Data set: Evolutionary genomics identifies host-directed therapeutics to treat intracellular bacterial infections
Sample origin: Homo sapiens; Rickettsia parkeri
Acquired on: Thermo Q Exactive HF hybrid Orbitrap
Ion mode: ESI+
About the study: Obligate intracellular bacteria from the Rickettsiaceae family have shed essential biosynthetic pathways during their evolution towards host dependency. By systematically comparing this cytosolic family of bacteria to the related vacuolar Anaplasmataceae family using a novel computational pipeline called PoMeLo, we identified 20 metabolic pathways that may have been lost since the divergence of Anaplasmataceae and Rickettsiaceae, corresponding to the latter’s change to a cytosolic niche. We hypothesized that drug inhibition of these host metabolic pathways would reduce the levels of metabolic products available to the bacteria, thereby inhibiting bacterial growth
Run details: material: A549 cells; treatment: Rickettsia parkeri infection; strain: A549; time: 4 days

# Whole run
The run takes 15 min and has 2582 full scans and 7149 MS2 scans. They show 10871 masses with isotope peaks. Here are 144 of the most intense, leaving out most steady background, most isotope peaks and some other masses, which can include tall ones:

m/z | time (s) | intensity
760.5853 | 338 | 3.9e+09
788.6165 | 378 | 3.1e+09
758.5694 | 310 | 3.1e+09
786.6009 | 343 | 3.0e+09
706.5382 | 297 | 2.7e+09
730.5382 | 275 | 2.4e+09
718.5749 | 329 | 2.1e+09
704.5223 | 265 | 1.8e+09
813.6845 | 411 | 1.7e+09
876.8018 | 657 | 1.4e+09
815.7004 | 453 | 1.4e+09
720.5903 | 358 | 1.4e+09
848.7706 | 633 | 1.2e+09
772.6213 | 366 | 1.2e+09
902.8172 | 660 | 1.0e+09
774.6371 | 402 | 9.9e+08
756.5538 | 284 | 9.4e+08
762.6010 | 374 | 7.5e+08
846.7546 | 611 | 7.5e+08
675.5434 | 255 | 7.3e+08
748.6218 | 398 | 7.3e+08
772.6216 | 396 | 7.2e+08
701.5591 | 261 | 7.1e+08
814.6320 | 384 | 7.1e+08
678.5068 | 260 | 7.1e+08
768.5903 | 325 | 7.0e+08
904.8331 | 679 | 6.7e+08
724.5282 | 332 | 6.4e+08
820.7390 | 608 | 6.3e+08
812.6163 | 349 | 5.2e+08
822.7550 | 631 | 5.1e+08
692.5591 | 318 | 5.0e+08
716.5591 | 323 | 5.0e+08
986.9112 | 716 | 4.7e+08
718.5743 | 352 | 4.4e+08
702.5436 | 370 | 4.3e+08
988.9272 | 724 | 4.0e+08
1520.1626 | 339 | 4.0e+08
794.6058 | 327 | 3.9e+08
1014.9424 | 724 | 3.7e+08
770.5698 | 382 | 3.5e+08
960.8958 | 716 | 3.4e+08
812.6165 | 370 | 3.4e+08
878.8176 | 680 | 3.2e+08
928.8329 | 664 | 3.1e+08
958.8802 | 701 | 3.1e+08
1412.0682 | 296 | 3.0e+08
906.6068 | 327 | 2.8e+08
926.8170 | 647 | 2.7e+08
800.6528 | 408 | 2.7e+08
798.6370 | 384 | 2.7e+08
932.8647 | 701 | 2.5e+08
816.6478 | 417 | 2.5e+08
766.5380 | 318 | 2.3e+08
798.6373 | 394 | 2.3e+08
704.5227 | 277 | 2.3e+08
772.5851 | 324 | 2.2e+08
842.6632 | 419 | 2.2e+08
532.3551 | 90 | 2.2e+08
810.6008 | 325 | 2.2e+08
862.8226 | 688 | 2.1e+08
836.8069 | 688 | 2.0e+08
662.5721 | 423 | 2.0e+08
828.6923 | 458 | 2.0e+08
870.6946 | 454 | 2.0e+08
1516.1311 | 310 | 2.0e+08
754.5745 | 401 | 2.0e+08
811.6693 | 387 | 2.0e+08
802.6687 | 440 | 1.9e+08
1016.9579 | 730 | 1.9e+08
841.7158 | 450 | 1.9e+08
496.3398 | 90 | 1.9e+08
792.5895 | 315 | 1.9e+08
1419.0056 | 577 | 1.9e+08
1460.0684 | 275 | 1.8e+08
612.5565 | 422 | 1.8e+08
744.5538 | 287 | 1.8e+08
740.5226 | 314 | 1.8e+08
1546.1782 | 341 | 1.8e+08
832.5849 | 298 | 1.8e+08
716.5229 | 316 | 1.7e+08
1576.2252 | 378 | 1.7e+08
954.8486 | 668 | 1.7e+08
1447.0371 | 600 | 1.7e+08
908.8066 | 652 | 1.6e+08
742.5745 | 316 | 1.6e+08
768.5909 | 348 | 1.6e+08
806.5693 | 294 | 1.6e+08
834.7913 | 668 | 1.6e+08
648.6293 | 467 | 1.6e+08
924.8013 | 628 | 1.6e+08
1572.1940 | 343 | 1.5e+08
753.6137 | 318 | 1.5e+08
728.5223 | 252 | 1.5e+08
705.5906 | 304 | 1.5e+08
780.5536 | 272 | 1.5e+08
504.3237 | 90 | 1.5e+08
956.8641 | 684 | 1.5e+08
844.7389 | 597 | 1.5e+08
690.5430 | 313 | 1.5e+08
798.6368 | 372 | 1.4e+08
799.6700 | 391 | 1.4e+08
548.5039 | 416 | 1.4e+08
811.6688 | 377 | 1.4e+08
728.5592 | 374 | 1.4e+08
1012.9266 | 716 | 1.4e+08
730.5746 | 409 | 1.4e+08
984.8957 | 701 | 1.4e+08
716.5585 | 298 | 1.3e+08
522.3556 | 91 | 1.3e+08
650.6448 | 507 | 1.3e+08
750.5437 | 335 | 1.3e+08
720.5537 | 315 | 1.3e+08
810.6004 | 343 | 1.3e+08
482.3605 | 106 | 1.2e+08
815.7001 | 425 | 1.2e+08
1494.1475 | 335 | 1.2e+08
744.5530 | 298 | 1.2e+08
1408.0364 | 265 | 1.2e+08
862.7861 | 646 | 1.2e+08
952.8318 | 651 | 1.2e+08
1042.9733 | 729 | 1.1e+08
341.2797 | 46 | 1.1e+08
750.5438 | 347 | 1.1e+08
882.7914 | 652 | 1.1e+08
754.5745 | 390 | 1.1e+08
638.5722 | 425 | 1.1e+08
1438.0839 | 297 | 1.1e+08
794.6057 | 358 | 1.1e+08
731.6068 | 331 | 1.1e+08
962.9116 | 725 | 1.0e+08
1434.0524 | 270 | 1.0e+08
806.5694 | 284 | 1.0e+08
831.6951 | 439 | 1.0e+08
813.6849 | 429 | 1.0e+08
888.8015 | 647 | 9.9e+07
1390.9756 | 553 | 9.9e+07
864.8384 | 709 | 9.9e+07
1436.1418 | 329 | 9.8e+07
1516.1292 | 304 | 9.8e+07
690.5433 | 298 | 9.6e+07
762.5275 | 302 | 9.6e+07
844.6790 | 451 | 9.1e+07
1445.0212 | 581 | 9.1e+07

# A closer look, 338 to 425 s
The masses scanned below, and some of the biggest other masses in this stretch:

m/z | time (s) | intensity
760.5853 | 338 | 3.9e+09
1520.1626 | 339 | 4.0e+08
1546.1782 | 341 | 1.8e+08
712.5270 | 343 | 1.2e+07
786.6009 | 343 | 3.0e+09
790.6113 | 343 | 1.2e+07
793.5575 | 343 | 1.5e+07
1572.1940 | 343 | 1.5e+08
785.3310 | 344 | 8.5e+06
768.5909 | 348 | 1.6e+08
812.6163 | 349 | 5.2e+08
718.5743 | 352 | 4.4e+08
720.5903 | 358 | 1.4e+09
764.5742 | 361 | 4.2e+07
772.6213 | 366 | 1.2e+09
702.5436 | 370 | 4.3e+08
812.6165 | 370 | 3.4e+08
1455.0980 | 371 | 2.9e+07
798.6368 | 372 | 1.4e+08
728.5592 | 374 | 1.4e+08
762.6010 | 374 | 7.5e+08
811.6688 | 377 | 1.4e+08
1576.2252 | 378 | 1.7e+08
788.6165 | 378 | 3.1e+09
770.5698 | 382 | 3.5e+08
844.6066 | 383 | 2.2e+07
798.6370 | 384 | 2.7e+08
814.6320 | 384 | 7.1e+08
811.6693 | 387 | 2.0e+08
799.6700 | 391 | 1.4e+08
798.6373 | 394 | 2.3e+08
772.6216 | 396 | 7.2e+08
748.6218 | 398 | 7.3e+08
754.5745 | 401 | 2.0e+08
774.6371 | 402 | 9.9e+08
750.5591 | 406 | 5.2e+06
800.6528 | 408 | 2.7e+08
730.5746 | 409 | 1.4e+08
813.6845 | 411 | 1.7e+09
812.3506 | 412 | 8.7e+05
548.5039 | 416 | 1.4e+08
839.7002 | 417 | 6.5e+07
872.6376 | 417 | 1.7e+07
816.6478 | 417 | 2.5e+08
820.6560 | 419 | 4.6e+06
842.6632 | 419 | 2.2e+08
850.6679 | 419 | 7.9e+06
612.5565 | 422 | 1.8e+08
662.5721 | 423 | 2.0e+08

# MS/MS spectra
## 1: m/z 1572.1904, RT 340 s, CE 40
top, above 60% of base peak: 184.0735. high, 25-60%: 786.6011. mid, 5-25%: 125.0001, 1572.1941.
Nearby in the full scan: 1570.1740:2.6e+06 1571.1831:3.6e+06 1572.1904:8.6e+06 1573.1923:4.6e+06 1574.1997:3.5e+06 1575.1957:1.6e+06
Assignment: Lipid PC 36:2 (C44H84NO8P, [2M+H]+); chains and positions are not fixed. Another ion of the same compound would help confirm this.
Fragment ions: 125.0001 C2H6O4P+; 1572.1941 C88H169N2O16P2+ precursor

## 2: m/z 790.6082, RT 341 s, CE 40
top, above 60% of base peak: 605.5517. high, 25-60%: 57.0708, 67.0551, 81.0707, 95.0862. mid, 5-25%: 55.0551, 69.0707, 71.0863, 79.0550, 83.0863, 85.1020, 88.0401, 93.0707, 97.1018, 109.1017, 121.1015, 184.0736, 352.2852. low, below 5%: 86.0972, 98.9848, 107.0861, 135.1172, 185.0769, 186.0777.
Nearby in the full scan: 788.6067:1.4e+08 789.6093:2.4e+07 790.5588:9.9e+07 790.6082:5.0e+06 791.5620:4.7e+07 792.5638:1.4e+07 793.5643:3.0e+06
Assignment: Fragments with one fitting formula: 121.1015 C9H13+, 109.1017 C8H13+, 97.1018 C7H13+, 95.0862 C7H11+, 93.0707 C7H9+, 88.0401 C3H6NO2+, 85.1020 C6H13+, 83.0863 C6H11+, 81.0707 C6H9+, 79.0550 C6H7+, 71.0863 C5H11+, 69.0707 C5H9+, 67.0551 C5H7+. The spectrum may be mixed.

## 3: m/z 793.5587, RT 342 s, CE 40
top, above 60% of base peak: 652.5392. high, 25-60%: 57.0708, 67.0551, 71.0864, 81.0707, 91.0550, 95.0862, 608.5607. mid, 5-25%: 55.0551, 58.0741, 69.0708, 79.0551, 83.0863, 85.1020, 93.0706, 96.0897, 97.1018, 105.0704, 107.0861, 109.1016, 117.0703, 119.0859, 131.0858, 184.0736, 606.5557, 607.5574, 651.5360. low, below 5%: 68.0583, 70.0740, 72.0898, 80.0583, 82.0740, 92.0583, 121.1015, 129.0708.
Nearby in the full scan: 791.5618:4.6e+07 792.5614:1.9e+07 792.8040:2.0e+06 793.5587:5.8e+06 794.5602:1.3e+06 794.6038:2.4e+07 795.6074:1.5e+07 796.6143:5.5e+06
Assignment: Fragments with one fitting formula: 119.0859 C9H11+, 117.0703 C9H9+, 109.1016 C8H13+, 107.0861 C8H11+, 105.0704 C8H9+, 97.1018 C7H13+, 95.0862 C7H11+, 93.0706 C7H9+, 91.0550 C7H7+, 85.1020 C6H13+, 83.0863 C6H11+, 81.0707 C6H9+, 79.0551 C6H7+, 71.0864 C5H11+, 69.0708 C5H9+, 67.0551 C5H7+.

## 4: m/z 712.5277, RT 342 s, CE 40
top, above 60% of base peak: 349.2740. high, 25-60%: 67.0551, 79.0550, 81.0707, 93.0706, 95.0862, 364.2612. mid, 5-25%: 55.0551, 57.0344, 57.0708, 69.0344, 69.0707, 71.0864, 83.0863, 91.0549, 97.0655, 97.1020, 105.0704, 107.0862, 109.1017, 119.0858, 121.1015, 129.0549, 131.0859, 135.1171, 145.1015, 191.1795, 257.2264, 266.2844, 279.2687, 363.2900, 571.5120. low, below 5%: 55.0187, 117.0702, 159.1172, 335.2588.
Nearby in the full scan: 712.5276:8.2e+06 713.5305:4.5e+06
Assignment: Composition C40H75NO7P+; not identified further. Likely class: Glycerophospholipids.
Fragment ions: 55.0187 C3H3O+; 55.0551 C4H7+; 57.0344 C3H5O+; 57.0708 C4H9+; 67.0551 C5H7+; 69.0344 C4H5O+; 69.0707 C5H9+; 71.0864 C5H11+; 79.0550 C6H7+; 81.0707 C6H9+; 83.0863 C6H11+; 91.0549 C7H7+; 93.0706 C7H9+; 95.0862 C7H11+; 97.0655 C6H9O+; 97.1020 C7H13+; 105.0704 C8H9+; 107.0862 C8H11+; 109.1017 C8H13+; 117.0702 C9H9+; 119.0858 C9H11+; 121.1015 C9H13+; 129.0549 C6H9O3+; 131.0859 C10H11+; 135.1171 C10H15+; 145.1015 C11H13+; 159.1172 C12H15+; 571.5120 C38H67O3+

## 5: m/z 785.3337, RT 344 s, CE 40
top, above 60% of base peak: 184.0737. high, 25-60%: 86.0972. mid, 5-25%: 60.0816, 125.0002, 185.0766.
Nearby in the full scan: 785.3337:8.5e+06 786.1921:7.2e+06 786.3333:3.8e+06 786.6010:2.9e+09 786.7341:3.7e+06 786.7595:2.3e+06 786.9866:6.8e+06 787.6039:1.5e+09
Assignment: Fragments with one fitting formula: 86.0972 C5H12N+, 60.0816 C3H10N+.

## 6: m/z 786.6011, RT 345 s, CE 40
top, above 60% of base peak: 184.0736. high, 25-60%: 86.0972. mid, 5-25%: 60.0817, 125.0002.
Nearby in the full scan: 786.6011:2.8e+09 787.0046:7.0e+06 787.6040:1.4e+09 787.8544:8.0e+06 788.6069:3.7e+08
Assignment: Comes out with scan 1, and the two masses fit one molecule, C44H84NO8P, as [2M+H]+ there and [M+H]+ here. Fragments are those of a phosphatidylcholine. Mass fits PC 36:2, C44H84NO8P, as [M+H]+.
Fragment ions: 60.0817 C3H10N+; 86.0972 C5H12N+; 125.0002 C2H6O4P+; 184.0736 C5H15NO4P+

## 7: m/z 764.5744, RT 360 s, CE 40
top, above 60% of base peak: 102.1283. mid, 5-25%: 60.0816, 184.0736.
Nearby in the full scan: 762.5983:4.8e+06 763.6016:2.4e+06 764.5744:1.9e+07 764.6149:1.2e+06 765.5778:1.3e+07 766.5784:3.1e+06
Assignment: Fragments with one fitting formula: 102.1283 C6H16N+, 60.0816 C3H10N+.

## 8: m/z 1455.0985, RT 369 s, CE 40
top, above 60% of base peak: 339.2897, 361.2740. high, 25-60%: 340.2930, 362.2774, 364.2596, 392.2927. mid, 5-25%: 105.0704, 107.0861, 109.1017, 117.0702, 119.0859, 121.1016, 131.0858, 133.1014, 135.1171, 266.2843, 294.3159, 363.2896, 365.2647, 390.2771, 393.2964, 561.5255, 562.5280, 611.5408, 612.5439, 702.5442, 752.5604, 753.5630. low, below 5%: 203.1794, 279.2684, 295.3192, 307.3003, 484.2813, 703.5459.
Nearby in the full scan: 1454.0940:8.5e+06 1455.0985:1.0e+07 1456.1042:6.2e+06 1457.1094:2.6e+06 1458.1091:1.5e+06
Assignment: Fragments with one fitting formula: 131.0858 C10H11+, 121.1016 C9H13+, 119.0859 C9H11+, 117.0702 C9H9+, 109.1017 C8H13+, 107.0861 C8H11+, 105.0704 C8H9+.

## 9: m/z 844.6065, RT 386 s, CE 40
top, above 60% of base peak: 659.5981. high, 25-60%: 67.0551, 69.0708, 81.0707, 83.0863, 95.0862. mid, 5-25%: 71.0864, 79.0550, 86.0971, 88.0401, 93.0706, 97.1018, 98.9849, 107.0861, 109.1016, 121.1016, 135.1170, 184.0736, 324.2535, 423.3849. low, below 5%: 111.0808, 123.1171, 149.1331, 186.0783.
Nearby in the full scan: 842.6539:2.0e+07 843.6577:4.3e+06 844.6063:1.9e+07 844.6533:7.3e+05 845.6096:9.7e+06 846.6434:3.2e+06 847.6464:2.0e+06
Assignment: PS 40:2, C46H86NO10P, [M+H]+; phosphatidylserine by its class-specific fragments.
Fragment ions: 67.0551 C5H7+; 69.0708 C5H9+; 71.0864 C5H11+; 79.0550 C6H7+; 81.0707 C6H9+; 83.0863 C6H11+; 88.0401 C3H6NO2+; 93.0706 C7H9+; 95.0862 C7H11+; 97.1018 C7H13+; 98.9849 H4O4P+; 107.0861 C8H11+; 109.1016 C8H13+; 111.0808 C7H11O+; 121.1016 C9H13+; 123.1171 C9H15+; 135.1170 C10H15+; 149.1331 C11H17+; 423.3849 C27H51O3+

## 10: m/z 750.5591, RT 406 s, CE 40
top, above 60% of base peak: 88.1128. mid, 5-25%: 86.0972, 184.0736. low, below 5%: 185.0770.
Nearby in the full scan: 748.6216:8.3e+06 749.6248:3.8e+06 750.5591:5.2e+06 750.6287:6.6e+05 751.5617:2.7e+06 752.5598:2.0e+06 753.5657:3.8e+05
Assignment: Fragments with one fitting formula: 88.1128 C5H14N+, 86.0972 C5H12N+.

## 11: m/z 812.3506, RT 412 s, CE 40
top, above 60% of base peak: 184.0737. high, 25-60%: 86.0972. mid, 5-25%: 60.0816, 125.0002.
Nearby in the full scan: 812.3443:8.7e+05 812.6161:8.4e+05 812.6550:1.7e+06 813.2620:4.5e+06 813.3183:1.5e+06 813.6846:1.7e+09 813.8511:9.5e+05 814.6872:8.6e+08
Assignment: Fragments with one fitting formula: 86.0972 C5H12N+, 60.0816 C3H10N+. The spectrum may be mixed.

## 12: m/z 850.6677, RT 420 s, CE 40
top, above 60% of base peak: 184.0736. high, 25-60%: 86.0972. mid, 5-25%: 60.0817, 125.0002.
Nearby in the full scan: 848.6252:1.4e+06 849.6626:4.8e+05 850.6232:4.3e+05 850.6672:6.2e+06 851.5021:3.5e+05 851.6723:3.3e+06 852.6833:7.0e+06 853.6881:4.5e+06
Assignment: Lipid: PC O-42:5 (C50H92NO7P, [M+H]+).
Fragment ions: 60.0817 C3H10N+; 86.0972 C5H12N+; 125.0002 C2H6O4P+; 184.0736 C5H15NO4P+

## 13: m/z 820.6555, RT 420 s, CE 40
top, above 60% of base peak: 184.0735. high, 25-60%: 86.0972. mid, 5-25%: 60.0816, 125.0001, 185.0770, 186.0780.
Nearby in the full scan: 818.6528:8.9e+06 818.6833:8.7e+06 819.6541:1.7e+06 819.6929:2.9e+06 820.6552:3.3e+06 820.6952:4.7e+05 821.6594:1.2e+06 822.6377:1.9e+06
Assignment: Tentative composition C47H92NNaO6P+. Another ion of the same compound would help confirm this.
Fragment ions: 60.0816 C3H10N+; 86.0972 C5H12N+

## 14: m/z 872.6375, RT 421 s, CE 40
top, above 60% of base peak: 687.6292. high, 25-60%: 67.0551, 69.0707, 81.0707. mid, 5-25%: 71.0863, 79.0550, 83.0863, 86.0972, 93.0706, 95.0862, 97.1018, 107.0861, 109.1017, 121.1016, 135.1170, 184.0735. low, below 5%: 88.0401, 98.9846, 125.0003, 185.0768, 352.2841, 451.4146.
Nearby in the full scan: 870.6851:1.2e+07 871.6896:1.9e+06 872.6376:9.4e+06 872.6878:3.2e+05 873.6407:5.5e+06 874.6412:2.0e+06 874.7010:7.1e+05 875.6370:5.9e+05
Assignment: Fragments are those of a phosphatidylserine. Mass fits PS 42:2, C48H90NO10P, as [M+H]+.
Fragment ions: 67.0551 C5H7+; 69.0707 C5H9+; 71.0863 C5H11+; 79.0550 C6H7+; 81.0707 C6H9+; 83.0863 C6H11+; 88.0401 C3H6NO2+; 93.0706 C7H9+; 95.0862 C7H11+; 97.1018 C7H13+; 98.9846 H4O4P+; 107.0861 C8H11+; 109.1017 C8H13+; 121.1016 C9H13+; 135.1170 C10H15+

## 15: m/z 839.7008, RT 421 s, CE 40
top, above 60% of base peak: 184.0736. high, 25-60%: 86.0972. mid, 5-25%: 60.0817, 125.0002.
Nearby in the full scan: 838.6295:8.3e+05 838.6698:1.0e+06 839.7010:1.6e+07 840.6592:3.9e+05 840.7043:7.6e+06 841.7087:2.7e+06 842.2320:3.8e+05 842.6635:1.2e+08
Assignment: sphingomyelin; SM 44:3;O2; C49H95N2O6P; [M+H]+.
Fragment ions: 60.0817 C3H10N+; 86.0972 C5H12N+; 125.0002 C2H6O4P+; 184.0736 C5H15NO4P+

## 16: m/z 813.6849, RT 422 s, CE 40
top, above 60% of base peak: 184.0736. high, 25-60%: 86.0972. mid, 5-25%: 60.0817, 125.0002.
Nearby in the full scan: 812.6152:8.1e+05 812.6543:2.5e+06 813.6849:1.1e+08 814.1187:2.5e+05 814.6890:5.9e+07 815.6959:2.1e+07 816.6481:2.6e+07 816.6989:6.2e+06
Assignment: [M+H]+ of SM 42:2;O2, C47H93N2O6P (rule-based lipid annotation).
Fragment ions: 60.0817 C3H10N+; 86.0972 C5H12N+; 125.0002 C2H6O4P+; 184.0736 C5H15NO4P+

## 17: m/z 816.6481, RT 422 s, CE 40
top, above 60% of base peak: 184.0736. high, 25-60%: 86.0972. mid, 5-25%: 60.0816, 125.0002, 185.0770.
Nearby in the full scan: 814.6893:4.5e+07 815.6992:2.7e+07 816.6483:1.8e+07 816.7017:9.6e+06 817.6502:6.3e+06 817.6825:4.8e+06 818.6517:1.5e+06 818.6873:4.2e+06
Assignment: [M+H]+ of PC 38:1, C46H90NO8P (rule-based lipid annotation).
Fragment ions: 60.0816 C3H10N+; 86.0972 C5H12N+; 125.0002 C2H6O4P+; 184.0736 C5H15NO4P+

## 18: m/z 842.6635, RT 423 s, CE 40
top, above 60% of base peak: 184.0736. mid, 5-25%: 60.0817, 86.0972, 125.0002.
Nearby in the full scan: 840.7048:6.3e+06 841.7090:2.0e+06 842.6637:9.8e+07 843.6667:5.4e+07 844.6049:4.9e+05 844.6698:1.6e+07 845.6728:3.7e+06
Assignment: Fragments are those of a phosphatidylcholine. Mass fits PC 40:2, C48H92NO8P, as [M+H]+.
Fragment ions: 60.0817 C3H10N+; 86.0972 C5H12N+; 125.0002 C2H6O4P+; 184.0736 C5H15NO4P+

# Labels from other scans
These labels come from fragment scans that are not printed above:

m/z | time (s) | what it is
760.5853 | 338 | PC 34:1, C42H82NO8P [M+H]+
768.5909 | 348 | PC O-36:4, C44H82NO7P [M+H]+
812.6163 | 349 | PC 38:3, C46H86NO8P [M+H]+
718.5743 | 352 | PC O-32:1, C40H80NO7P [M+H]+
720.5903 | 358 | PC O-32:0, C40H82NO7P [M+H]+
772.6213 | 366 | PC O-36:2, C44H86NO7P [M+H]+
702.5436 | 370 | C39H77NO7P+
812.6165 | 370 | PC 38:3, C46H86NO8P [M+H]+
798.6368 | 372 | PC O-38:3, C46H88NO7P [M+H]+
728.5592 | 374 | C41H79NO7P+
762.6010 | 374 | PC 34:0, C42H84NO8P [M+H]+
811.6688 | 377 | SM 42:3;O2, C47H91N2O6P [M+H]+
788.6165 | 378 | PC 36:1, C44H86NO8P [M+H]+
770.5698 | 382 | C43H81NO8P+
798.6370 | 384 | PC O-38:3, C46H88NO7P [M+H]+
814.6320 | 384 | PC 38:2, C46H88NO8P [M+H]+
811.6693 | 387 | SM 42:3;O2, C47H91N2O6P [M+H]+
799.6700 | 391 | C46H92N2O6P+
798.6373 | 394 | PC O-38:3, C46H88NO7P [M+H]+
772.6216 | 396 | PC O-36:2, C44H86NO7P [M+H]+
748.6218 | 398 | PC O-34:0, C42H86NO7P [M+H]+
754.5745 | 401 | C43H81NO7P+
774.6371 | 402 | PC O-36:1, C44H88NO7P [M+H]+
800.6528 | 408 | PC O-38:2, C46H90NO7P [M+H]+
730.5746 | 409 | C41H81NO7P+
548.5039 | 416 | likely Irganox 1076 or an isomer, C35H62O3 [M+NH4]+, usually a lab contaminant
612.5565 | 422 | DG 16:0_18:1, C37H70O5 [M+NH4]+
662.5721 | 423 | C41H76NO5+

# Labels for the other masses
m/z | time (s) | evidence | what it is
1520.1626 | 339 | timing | probably [2M+H]+ of the molecule that gives 760.5853 (PC 34:1)
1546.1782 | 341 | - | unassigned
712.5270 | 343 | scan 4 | C40H75NO7P+
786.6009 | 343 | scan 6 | PC 36:2, C44H84NO8P [M+H]+
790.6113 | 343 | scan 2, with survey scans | probably an isotope peak of 786.6009
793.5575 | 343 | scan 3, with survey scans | probably an isotope peak of 790.5588
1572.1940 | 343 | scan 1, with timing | probably [2M+H]+ of the molecule that gives 786.6009 (PC 36:2)
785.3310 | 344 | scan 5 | unassigned
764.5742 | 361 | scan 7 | unassigned
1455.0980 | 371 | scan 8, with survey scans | probably an isotope peak of 1454.0947
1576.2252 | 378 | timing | probably [2M+H]+ of the molecule that gives 788.6165 (PC 36:1)
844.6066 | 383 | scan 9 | PS 40:2, C46H86NO10P [M+H]+
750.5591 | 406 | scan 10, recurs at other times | unassigned (perhaps background, or a peak's tail)
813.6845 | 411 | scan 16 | SM 42:2;O2, C47H93N2O6P [M+H]+
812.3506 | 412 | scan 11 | unassigned
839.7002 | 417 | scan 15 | SM 44:3;O2, C49H95N2O6P [M+H]+
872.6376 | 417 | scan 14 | PS 42:2, C48H90NO10P [M+H]+
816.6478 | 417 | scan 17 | PC 38:1, C46H90NO8P [M+H]+
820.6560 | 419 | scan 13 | tentatively C47H92NNaO6P+
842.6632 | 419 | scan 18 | PC 40:2, C48H92NO8P [M+H]+
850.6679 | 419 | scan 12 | PC O-42:5, C50H92NO7P [M+H]+

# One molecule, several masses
- At 338 s, 2 masses probably come from one molecule, PC 34:1 (C42H82NO8P): 760.5853 [M+H]+ and 1520.1626 [2M+H]+.
- At 343 s, 2 masses probably come from one molecule, PC 36:2 (C44H84NO8P): 786.6009 [M+H]+ and 1572.1940 [2M+H]+.
- At 378 s, 2 masses probably come from one molecule, PC 36:1 (C44H86NO8P): 788.6165 [M+H]+ and 1576.2252 [2M+H]+.